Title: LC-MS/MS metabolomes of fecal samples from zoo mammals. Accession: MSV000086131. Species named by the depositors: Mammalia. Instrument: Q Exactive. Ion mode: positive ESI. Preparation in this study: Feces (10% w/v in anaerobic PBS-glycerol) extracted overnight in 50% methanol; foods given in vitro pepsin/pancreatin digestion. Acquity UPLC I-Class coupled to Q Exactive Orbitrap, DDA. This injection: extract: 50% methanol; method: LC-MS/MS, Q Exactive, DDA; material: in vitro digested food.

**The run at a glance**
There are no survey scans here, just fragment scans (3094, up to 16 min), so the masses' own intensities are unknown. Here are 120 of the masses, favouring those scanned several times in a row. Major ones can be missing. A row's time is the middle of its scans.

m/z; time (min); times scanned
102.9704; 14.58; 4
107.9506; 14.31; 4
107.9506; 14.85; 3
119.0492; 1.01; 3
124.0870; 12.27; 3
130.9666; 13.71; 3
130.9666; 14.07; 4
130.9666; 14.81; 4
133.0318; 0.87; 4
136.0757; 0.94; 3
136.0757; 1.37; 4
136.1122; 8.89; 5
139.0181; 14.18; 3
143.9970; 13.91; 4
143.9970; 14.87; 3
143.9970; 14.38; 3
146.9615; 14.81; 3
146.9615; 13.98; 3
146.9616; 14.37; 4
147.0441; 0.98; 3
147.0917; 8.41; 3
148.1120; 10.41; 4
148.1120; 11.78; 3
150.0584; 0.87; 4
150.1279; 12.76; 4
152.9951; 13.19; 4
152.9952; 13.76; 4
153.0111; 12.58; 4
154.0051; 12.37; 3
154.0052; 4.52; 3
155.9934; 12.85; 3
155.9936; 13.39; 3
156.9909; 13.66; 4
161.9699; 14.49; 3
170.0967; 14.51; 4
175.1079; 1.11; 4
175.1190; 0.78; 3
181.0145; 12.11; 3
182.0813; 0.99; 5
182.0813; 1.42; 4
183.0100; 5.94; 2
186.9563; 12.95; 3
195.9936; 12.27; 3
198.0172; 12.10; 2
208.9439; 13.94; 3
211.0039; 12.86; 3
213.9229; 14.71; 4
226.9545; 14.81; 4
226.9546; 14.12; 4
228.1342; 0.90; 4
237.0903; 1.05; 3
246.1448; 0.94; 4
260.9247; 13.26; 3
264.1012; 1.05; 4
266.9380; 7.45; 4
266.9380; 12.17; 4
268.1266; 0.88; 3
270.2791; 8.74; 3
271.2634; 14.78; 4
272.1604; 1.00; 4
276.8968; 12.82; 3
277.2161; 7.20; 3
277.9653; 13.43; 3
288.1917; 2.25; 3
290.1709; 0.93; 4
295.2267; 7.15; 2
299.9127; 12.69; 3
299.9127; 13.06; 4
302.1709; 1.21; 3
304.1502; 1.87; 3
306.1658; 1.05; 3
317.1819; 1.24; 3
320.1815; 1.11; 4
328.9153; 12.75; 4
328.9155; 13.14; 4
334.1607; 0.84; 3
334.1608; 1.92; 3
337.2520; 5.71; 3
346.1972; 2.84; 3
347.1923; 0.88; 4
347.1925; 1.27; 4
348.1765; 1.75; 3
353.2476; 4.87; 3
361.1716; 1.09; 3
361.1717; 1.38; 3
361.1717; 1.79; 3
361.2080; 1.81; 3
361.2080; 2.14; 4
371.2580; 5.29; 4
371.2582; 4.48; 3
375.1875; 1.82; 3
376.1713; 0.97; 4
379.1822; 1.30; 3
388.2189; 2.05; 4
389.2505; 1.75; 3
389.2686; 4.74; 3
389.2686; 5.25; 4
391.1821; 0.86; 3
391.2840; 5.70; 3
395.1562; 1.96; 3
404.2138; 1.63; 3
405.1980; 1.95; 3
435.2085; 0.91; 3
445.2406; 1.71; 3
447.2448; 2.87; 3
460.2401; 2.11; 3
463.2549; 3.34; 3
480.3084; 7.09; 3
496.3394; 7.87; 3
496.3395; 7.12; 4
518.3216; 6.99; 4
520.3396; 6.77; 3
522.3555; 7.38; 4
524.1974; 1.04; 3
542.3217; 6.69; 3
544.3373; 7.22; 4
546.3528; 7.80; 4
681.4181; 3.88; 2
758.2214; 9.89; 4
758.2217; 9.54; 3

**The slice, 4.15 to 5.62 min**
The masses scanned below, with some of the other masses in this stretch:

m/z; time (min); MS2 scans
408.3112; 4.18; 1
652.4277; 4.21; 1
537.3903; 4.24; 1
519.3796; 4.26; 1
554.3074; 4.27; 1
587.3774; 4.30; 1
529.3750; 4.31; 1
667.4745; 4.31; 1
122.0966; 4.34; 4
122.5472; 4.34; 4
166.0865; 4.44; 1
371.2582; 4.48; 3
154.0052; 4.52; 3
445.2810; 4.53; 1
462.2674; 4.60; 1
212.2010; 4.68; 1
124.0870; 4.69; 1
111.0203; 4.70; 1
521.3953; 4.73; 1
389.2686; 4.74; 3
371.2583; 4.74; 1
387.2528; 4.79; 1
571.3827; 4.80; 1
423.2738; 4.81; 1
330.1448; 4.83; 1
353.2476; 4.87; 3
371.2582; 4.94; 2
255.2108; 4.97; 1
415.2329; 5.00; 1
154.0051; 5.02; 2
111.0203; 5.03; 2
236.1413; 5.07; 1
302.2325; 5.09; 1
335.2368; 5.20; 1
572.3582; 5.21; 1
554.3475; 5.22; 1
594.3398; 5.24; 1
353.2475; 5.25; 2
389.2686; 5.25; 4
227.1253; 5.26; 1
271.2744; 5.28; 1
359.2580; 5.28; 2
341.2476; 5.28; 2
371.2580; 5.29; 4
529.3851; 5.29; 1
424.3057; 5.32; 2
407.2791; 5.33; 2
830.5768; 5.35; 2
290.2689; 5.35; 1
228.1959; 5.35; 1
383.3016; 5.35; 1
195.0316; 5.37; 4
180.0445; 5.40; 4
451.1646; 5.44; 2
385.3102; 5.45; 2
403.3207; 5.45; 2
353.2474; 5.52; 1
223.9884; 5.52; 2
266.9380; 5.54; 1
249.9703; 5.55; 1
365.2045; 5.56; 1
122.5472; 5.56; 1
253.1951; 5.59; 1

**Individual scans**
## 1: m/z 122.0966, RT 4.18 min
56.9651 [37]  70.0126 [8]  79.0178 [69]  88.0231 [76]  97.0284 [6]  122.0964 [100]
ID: Best ion formula, uncertain: C8H12N+. The call may need more than this one scan. Some main peaks are unassigned, so the spectrum may be mixed.

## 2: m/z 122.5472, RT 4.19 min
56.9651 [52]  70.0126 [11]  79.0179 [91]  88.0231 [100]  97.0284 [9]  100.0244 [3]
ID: No confident match or formula.

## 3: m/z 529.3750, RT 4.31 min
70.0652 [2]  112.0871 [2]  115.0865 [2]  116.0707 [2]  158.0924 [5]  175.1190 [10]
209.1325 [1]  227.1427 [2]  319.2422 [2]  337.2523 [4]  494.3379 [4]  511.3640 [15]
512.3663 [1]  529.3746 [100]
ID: [M+H-2H2O]+ of C30H52N4O6: Arg-CA, CC(CCC(=O)NC(CCCNC(=N)N)C(=O)O)C1CCC2C3C(O)CC4CC(O)CCC4(C)C3CC(O)C12C, or an isomer much like it. Estimated probability 0.91. Likely class: Steroids and steroid derivatives.
Possible structures for C30H52N4O6 [M+H-2H2O]+ (probability): Arg-CA, CC(CCC(=O)NC(CCCNC(=N)N)C(=O)O)C1CCC2C3C(O)CC4CC(O)CCC4(C)C3CC(O)C12C: 0.48; other: 0.52
Assigned peaks: 529.3746 precursor; 511.3640 C30H47N4O3+ (loss of H2O); 494.3379 C30H44N3O3+ (loss of H2O + NH3); 337.2523 C24H33O+; 319.2422 C24H31+; 227.1427 C16H19O+; 209.1325 C16H17+; 175.1190 C6H15N4O2+; 158.0924 C6H12N3O2+; 116.0707 C5H10NO2+; 115.0865 C5H11N2O+; 112.0871 C5H10N3+; 70.0652 C4H8N+

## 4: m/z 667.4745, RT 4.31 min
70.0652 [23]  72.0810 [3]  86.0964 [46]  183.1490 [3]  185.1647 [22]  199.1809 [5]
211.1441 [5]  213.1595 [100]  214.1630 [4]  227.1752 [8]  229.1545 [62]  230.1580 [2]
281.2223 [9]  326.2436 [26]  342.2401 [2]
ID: Fragments with one fitting formula: 86.0964 C5H12N+, 70.0652 C4H8N+.

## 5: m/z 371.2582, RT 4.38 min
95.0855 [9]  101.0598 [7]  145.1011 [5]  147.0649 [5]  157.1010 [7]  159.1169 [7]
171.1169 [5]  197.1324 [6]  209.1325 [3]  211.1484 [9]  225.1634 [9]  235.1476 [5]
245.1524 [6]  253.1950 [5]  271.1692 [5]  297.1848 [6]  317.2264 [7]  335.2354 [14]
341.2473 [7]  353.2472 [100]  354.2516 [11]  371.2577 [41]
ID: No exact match. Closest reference: cholic acid, CC(CCC(=O)O)C1CCC2C3C(O)CC4CC(O)CCC4(C)C3CC(O)C12C ([M+H-2H2O]+ 373.2737), shifted by -2.0157 (-H2). That gives C24H35O3+. The formula is firmer than the structure.
Assigned peaks: 371.2577 precursor; 353.2472 C24H33O2+ (loss of H2O); 317.2264 C24H29+ (loss of 3 H2O); 271.1692 C18H23O2+; 253.1950 C19H25+; 225.1634 C17H21+; 211.1484 C16H19+; 209.1325 C16H17+; 197.1324 C15H17+; 171.1169 C13H15+; 159.1169 C12H15+; 157.1010 C12H13+; 145.1011 C11H13+

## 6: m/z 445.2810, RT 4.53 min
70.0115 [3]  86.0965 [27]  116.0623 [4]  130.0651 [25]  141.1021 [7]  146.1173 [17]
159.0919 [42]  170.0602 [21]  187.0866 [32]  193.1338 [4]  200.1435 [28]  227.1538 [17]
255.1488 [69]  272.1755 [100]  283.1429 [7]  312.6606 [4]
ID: Likely formula C24H36N4O4 ([M+H]+, ion C24H37N4O4+). Estimated probability 0.97.
Assigned peaks: 272.1755 C16H22N3O+; 255.1488 C16H19N2O+; 227.1538 C15H19N2+; 200.1435 C14H18N+; 187.0866 C11H11N2O+; 170.0602 C11H8NO+; 159.0919 C10H11N2+; 146.1173 C7H16NO2+; 141.1021 C7H13N2O+; 130.0651 C9H8N+; 86.0965 C5H12N+

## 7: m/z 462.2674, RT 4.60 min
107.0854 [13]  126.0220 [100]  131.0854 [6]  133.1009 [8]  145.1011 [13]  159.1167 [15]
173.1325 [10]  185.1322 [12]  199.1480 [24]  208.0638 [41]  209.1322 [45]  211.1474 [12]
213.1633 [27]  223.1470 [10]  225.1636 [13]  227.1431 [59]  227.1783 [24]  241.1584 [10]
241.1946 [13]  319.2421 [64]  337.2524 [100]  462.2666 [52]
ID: Best ion formula, uncertain: C26H40NO4S+. Estimated probability 0.64.
Assigned peaks: 462.2666 precursor; 337.2524 C24H33O+; 319.2421 C24H31+; 241.1946 C18H25+; 241.1584 C17H21O+; 227.1431 C16H19O+; 225.1636 C17H21+; 213.1633 C16H21+; 211.1474 C16H19+; 209.1322 C16H17+; 208.0638 C7H14NO4S+; 199.1480 C15H19+; 185.1322 C14H17+; 173.1325 C13H17+; 159.1167 C12H15+; 145.1011 C11H13+; 133.1009 C10H13+; 131.0854 C10H11+; 126.0220 C2H8NO3S+; 107.0854 C8H11+

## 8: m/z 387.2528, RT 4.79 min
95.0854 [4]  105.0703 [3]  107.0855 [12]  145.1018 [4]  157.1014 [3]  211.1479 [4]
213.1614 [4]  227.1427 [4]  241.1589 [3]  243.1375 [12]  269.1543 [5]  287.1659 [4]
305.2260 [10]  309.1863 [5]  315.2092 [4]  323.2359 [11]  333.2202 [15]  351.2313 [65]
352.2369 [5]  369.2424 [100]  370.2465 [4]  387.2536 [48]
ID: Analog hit: 12-Ketolithocholic acid | CC(CCC(=O)O)C1CCC2C3CCC4CC(O)CCC4(C)C3CC(=O)C12C | [M+H-H2O]+ | delta +13.9793 | +O -H2. That gives C24H35O4+. Most simply CH2 oxidized to a carbonyl, position undetermined. The scaffold is a hypothesis.
Assigned peaks: 387.2536 precursor; 369.2424 C24H33O3+ (loss of H2O); 351.2313 C24H31O2+ (loss of 2 H2O); 333.2202 C24H29O+ (loss of 3 H2O); 323.2359 C23H31O+ (loss of CH2O2 + H2O); 269.1543 C18H21O2+; 243.1375 C16H19O2+; 241.1589 C17H21O+; 227.1427 C16H19O+; 211.1479 C16H19+; 145.1018 C11H13+; 107.0855 C8H11+; 95.0854 C7H11+

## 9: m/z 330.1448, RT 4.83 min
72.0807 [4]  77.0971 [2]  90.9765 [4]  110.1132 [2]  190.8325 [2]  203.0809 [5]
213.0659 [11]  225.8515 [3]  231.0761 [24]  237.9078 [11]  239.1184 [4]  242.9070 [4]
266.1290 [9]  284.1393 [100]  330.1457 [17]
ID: Likely formula C17H19N3O4 ([M+H]+, ion C17H20N3O4+). Estimated probability 0.95.
Possible structures for C17H19N3O4 [M+H]+ (probability): Cc1cc(=O)c(C(=O)NC(C(=O)O)C(C)C)nn1-c1ccccc1 (in silico): 0.17; other: 0.83
Assigned peaks: 330.1457 precursor; 284.1393 C16H18N3O2+ (loss of CH2O2); 266.1290 C16H16N3O+ (loss of CH2O2 + H2O); 231.0761 C12H11N2O3+ (loss of C5H9NO); 213.0659 C12H9N2O2+; 203.0809 C11H11N2O2+; 72.0807 C4H10N+

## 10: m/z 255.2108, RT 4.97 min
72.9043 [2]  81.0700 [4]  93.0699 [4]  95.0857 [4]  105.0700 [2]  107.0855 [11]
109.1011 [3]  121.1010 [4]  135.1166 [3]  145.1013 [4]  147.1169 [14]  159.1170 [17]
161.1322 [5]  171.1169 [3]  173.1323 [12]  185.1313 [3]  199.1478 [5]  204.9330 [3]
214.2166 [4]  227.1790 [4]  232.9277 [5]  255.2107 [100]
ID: Ion formula C19H27+; adduct and structure open. Estimated probability 1.00. Likely class: Steroids and steroid derivatives.
Assigned peaks: 255.2107 precursor; 227.1790 C17H23+ (loss of C2H4); 199.1478 C15H19+ (loss of C4H8); 173.1323 C13H17+ (loss of C6H10); 171.1169 C13H15+ (loss of C6H12); 161.1322 C12H17+ (loss of C7H10); 159.1170 C12H15+ (loss of C7H12); 147.1169 C11H15+; 145.1013 C11H13+; 135.1166 C10H15+; 121.1010 C9H13+; 109.1011 C8H13+; 107.0855 C8H11+; 105.0700 C8H9+; 95.0857 C7H11+; 93.0699 C7H9+; 81.0700 C6H9+

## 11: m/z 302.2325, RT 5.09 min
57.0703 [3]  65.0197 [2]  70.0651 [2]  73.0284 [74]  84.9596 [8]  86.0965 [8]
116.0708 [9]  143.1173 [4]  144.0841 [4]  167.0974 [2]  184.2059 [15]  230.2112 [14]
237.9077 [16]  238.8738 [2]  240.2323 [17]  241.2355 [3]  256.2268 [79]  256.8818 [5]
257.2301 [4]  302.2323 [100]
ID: Best ion formula, uncertain: C16H32NO4+. Estimated probability 0.89.
Assigned peaks: 302.2323 precursor; 256.2268 C15H30NO2+ (loss of CH2O2); 240.2323 C15H30NO+ (loss of CH2O3); 230.2112 C13H28NO2+ (loss of C3H4O2); 184.2059 C12H26N+; 116.0708 C5H10NO2+; 86.0965 C5H12N+; 73.0284 C3H5O2+

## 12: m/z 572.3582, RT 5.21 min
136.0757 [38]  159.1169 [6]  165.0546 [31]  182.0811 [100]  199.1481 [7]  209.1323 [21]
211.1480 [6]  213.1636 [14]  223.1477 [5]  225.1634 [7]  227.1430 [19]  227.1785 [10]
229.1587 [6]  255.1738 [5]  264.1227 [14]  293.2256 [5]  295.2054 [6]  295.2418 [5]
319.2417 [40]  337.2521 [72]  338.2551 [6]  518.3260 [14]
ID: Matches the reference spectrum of Tyr-CA. Formula C33H49NO7, ion [M+H]+, structure C1(O)CC2CC(O)CCC2(C)C2CC(O)C3(C)C(C(C)CCC(=O)NC(Cc4ccc(O)cc4)C(=O)O)CCC3C12.
Assigned peaks: 518.3260 C33H44NO4+ (loss of 3 H2O); 337.2521 C24H33O+; 319.2417 C24H31+; 295.2418 C22H31+; 295.2054 C21H27O+; 293.2256 C22H29+; 264.1227 C14H18NO4+ (*C(C)CCC(=O)NC(Cc1ccc(O)cc1)C(=O)O); 255.1738 C18H23O+; 229.1587 C16H21O+; 227.1785 C17H23+; 227.1430 C16H19O+; 225.1634 C17H21+; 223.1477 C17H19+; 213.1636 C16H21+; 211.1480 C16H19+; 209.1323 C16H17+; 199.1481 C15H19+; 182.0811 C9H12NO3+ (*NC(Cc1ccc(O)cc1)C(=O)O); 165.0546 C9H9O3+ (*C(Cc1ccc(O)cc1)C(=O)O); 159.1169 C12H15+; 136.0757 C8H10NO+ tyrosine immonium

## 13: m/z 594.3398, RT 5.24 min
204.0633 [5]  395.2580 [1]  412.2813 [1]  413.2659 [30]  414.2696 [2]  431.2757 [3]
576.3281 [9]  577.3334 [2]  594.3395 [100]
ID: Appears at about the same time as scan 12, and together they fit one molecule, C33H49NO7, as [M+H]+ there and [M+Na]+ here. [M+Na]+ of Tyr-CA (C33H49NO7); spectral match. CC(CCC(=O)NC(Cc1ccc(O)cc1)C(=O)O)C1CCC2C3C(O)CC4CC(O)CCC4(C)C3CC(O)C12C.
Assigned peaks: 594.3395 precursor; 576.3281 C33H47NNaO6+ (loss of H2O); 431.2757 C24H40NaO5+; 413.2659 C24H38NaO4+; 412.2813 C24H39NNaO3+; 395.2580 C26H35O3+; 204.0633 C9H11NNaO3+

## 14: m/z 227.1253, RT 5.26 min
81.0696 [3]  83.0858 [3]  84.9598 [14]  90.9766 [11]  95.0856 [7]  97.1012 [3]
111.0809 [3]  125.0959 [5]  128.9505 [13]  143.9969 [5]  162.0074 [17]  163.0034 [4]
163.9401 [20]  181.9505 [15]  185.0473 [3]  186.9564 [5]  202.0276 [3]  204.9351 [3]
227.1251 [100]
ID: Best ion formula, uncertain: C10H20NaO4+. The call may need more than this one scan.

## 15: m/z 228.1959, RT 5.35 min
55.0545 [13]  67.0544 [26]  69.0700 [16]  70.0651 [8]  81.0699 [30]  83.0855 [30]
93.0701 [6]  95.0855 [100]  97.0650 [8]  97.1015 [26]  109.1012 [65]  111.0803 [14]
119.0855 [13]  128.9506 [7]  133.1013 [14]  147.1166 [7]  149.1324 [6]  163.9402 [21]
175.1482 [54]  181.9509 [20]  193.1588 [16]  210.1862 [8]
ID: Ion formula C13H26NO2+; adduct and structure open. Estimated probability 1.00.
Assigned peaks: 193.1588 C13H21O+ (loss of H2O + NH3); 175.1482 C13H19+ (loss of 2 H2O + NH3); 149.1324 C11H17+; 147.1166 C11H15+; 133.1013 C10H13+; 119.0855 C9H11+; 111.0803 C7H11O+; 109.1012 C8H13+; 97.1015 C7H13+; 97.0650 C6H9O+; 95.0855 C7H11+; 93.0701 C7H9+; 83.0855 C6H11+; 81.0699 C6H9+; 70.0651 C4H8N+; 69.0700 C5H9+; 67.0544 C5H7+; 55.0545 C4H7+

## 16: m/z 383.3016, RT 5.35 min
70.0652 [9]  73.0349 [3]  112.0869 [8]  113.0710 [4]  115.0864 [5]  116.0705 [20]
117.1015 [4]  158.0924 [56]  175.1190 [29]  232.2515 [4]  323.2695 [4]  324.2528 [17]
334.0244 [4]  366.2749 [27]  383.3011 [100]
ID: Likely formula C20H38N4O3 ([M+H]+, ion C20H39N4O3+). Estimated probability 0.98. Likely class: Carboxylic acids and derivatives.
Assigned peaks: 383.3011 precursor; 366.2749 C20H36N3O3+ (loss of NH3); 324.2528 C19H34NO3+ (loss of CH5N3); 323.2695 C19H35N2O2+ (loss of CH4N2O); 175.1190 C6H15N4O2+; 158.0924 C6H12N3O2+; 117.1015 C5H13N2O+; 116.0705 C5H10NO2+; 115.0864 C5H11N2O+; 113.0710 C5H9N2O+; 112.0869 C5H10N3+; 70.0652 C4H8N+

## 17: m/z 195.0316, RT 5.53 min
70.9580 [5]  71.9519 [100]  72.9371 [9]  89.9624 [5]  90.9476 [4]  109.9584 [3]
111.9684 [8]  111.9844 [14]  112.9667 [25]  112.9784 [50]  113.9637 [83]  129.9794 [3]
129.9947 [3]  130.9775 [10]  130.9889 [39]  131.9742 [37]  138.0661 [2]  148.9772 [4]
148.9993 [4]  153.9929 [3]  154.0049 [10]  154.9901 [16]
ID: Reads as inorganic or metal-containing ion. Estimated probability 0.80.

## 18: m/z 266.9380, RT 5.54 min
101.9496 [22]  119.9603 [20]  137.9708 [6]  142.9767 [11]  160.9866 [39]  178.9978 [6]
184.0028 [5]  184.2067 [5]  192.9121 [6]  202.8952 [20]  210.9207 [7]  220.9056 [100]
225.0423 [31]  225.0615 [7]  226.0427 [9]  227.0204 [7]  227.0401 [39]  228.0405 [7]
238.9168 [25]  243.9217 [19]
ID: Reads as inorganic or metal-containing ion. A better scan would help confirm this. Estimated probability 0.78.

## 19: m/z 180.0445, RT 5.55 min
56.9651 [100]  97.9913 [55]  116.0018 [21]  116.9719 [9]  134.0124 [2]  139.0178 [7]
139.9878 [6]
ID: Likely calcium adduct ion: CaC6H10N3O+. Estimated probability 0.94.

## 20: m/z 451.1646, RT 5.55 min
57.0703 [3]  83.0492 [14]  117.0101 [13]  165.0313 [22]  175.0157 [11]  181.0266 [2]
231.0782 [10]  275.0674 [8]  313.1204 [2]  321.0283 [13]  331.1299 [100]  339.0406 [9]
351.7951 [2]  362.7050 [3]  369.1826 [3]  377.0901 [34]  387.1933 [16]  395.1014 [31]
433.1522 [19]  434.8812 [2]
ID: Mass differences fit C4H8 to 395.1014. Fragments with one fitting formula: 83.0492 C5H7O+.

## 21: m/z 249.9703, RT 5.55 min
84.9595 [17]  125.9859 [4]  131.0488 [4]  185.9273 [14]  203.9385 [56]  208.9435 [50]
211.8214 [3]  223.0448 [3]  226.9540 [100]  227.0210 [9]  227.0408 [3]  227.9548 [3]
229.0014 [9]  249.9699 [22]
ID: Reads as inorganic or metal-containing ion. Estimated probability 0.80.

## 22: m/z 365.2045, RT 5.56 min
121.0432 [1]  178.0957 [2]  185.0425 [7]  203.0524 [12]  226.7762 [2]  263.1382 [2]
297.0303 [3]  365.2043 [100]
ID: Ion formula C17H30N2NaO5+; adduct and structure open. Another ion of the same compound would help confirm this.

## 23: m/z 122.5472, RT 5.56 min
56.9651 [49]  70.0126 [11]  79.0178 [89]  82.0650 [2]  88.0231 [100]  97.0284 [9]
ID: Unassigned.

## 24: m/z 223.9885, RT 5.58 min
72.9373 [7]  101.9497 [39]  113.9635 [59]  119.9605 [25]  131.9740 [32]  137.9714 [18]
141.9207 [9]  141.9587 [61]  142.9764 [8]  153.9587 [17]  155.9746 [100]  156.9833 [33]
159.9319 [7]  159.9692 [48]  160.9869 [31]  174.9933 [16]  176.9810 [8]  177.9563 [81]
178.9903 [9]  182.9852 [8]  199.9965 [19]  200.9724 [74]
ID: Reads as inorganic or metal-containing ion. Estimated probability 0.80.

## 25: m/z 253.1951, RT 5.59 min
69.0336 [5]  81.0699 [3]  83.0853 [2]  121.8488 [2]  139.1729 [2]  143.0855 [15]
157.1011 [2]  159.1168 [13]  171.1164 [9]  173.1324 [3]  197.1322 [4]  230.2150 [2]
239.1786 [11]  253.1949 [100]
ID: Ion formula C19H25+; adduct and structure open. Estimated probability 0.94.
Assigned peaks: 253.1949 precursor; 239.1786 C18H23+ (loss of CH2); 197.1322 C15H17+ (loss of C4H8); 173.1324 C13H17+ (loss of C6H8); 171.1164 C13H15+ (loss of C6H10); 159.1168 C12H15+ (loss of C7H10); 157.1011 C12H13+ (loss of C7H12); 143.0855 C11H11+; 83.0853 C6H11+; 81.0699 C6H9+

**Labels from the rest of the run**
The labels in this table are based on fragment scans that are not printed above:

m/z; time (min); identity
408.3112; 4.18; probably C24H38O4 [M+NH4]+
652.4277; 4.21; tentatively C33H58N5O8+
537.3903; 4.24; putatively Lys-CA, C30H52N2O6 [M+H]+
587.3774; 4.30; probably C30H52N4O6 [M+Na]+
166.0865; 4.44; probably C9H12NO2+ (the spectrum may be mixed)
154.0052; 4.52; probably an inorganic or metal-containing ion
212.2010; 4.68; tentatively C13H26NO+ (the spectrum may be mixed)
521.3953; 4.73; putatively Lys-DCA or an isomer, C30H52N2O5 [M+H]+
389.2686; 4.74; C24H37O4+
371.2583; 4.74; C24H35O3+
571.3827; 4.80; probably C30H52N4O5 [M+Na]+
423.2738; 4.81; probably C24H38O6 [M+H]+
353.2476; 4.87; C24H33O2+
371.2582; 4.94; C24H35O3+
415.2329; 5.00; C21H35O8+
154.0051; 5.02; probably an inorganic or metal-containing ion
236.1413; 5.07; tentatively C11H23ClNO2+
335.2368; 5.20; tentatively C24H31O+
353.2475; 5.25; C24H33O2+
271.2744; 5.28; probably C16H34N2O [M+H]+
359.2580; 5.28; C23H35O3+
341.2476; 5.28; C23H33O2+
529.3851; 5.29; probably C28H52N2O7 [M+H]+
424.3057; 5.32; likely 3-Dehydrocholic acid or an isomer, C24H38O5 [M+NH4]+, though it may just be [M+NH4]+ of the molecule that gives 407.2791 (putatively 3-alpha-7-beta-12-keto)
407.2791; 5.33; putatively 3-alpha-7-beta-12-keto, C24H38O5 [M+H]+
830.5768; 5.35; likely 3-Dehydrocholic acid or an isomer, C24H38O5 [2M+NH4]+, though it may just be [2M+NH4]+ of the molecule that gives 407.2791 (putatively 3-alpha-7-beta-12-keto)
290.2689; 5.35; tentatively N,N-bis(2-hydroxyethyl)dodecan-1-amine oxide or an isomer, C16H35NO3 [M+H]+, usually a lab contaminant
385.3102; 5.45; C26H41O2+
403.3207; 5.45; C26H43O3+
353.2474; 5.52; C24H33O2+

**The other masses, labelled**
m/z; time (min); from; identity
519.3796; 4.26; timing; probably [M+H-H2O]+ of the molecule that gives 537.3903 (putatively Lys-CA)
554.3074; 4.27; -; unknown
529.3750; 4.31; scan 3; Arg-CA or an isomer, C30H52N4O6 [M+H-2H2O]+
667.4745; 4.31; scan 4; unknown
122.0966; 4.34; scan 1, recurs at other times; tentatively C8H12N+ (the spectrum may be mixed) (perhaps background, or a peak's tail)
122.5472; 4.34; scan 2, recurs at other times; unknown (perhaps background, or a peak's tail)
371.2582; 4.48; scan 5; C24H35O3+
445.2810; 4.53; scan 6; probably C24H36N4O4 [M+H]+
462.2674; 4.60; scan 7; tentatively C26H40NO4S+
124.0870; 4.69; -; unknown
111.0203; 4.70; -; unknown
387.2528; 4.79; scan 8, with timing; probably [M+H-2H2O]+ of the molecule that gives 423.2738 (C24H38O6)
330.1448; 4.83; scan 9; probably C17H19N3O4 [M+H]+
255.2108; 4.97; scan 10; C19H27+
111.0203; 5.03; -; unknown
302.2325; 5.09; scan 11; tentatively C16H32NO4+
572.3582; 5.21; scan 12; putatively Tyr-CA, C33H49NO7 [M+H]+
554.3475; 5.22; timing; probably [M+H-H2O]+ of the molecule that gives 572.3582 (putatively Tyr-CA)
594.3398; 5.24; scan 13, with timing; probably [M+Na]+ of the molecule that gives 572.3582 (putatively Tyr-CA)
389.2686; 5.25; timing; probably [M+H-H2O]+ of the molecule that gives 407.2791 (putatively 3-alpha-7-beta-12-keto)
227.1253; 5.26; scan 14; tentatively C10H20NaO4+
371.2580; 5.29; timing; probably [M+H-2H2O]+ of the molecule that gives 407.2791 (putatively 3-alpha-7-beta-12-keto)
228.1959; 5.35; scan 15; C13H26NO2+
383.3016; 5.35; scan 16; probably C20H38N4O3 [M+H]+
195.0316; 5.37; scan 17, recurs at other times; probably an inorganic or metal-containing ion (perhaps background, or a peak's tail)
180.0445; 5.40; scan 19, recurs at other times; probably a calcium adduct ion (perhaps background, or a peak's tail)
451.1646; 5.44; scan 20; unknown
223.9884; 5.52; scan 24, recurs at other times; probably an inorganic or metal-containing ion (perhaps background, or a peak's tail)
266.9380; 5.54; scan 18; probably an inorganic or metal-containing ion
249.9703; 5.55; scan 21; probably an inorganic or metal-containing ion
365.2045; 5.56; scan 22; probably C17H30N2NaO5+
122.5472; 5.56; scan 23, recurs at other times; unknown (perhaps background, or a peak's tail)
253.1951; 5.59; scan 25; C19H25+

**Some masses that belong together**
- At 4.24 min, 2 masses probably come from one molecule, putatively Lys-CA (C30H52N2O6): 537.3903 [M+H]+ and 519.3796 [M+H-H2O]+.
- At 4.81 min, 2 masses probably come from one molecule, C24H38O6: 423.2738 [M+H]+ and 387.2528 [M+H-2H2O]+.
- At 5.21 min, 3 masses probably come from one molecule, putatively Tyr-CA (C33H49NO7): 572.3582 [M+H]+, 594.3398 [M+Na]+ and 554.3475 [M+H-H2O]+.
- At 5.33 min, 3 masses probably come from one molecule, putatively 3-alpha-7-beta-12-keto (C24H38O5): 407.2791 [M+H]+, 389.2686 [M+H-H2O]+ and 371.2580 [M+H-2H2O]+.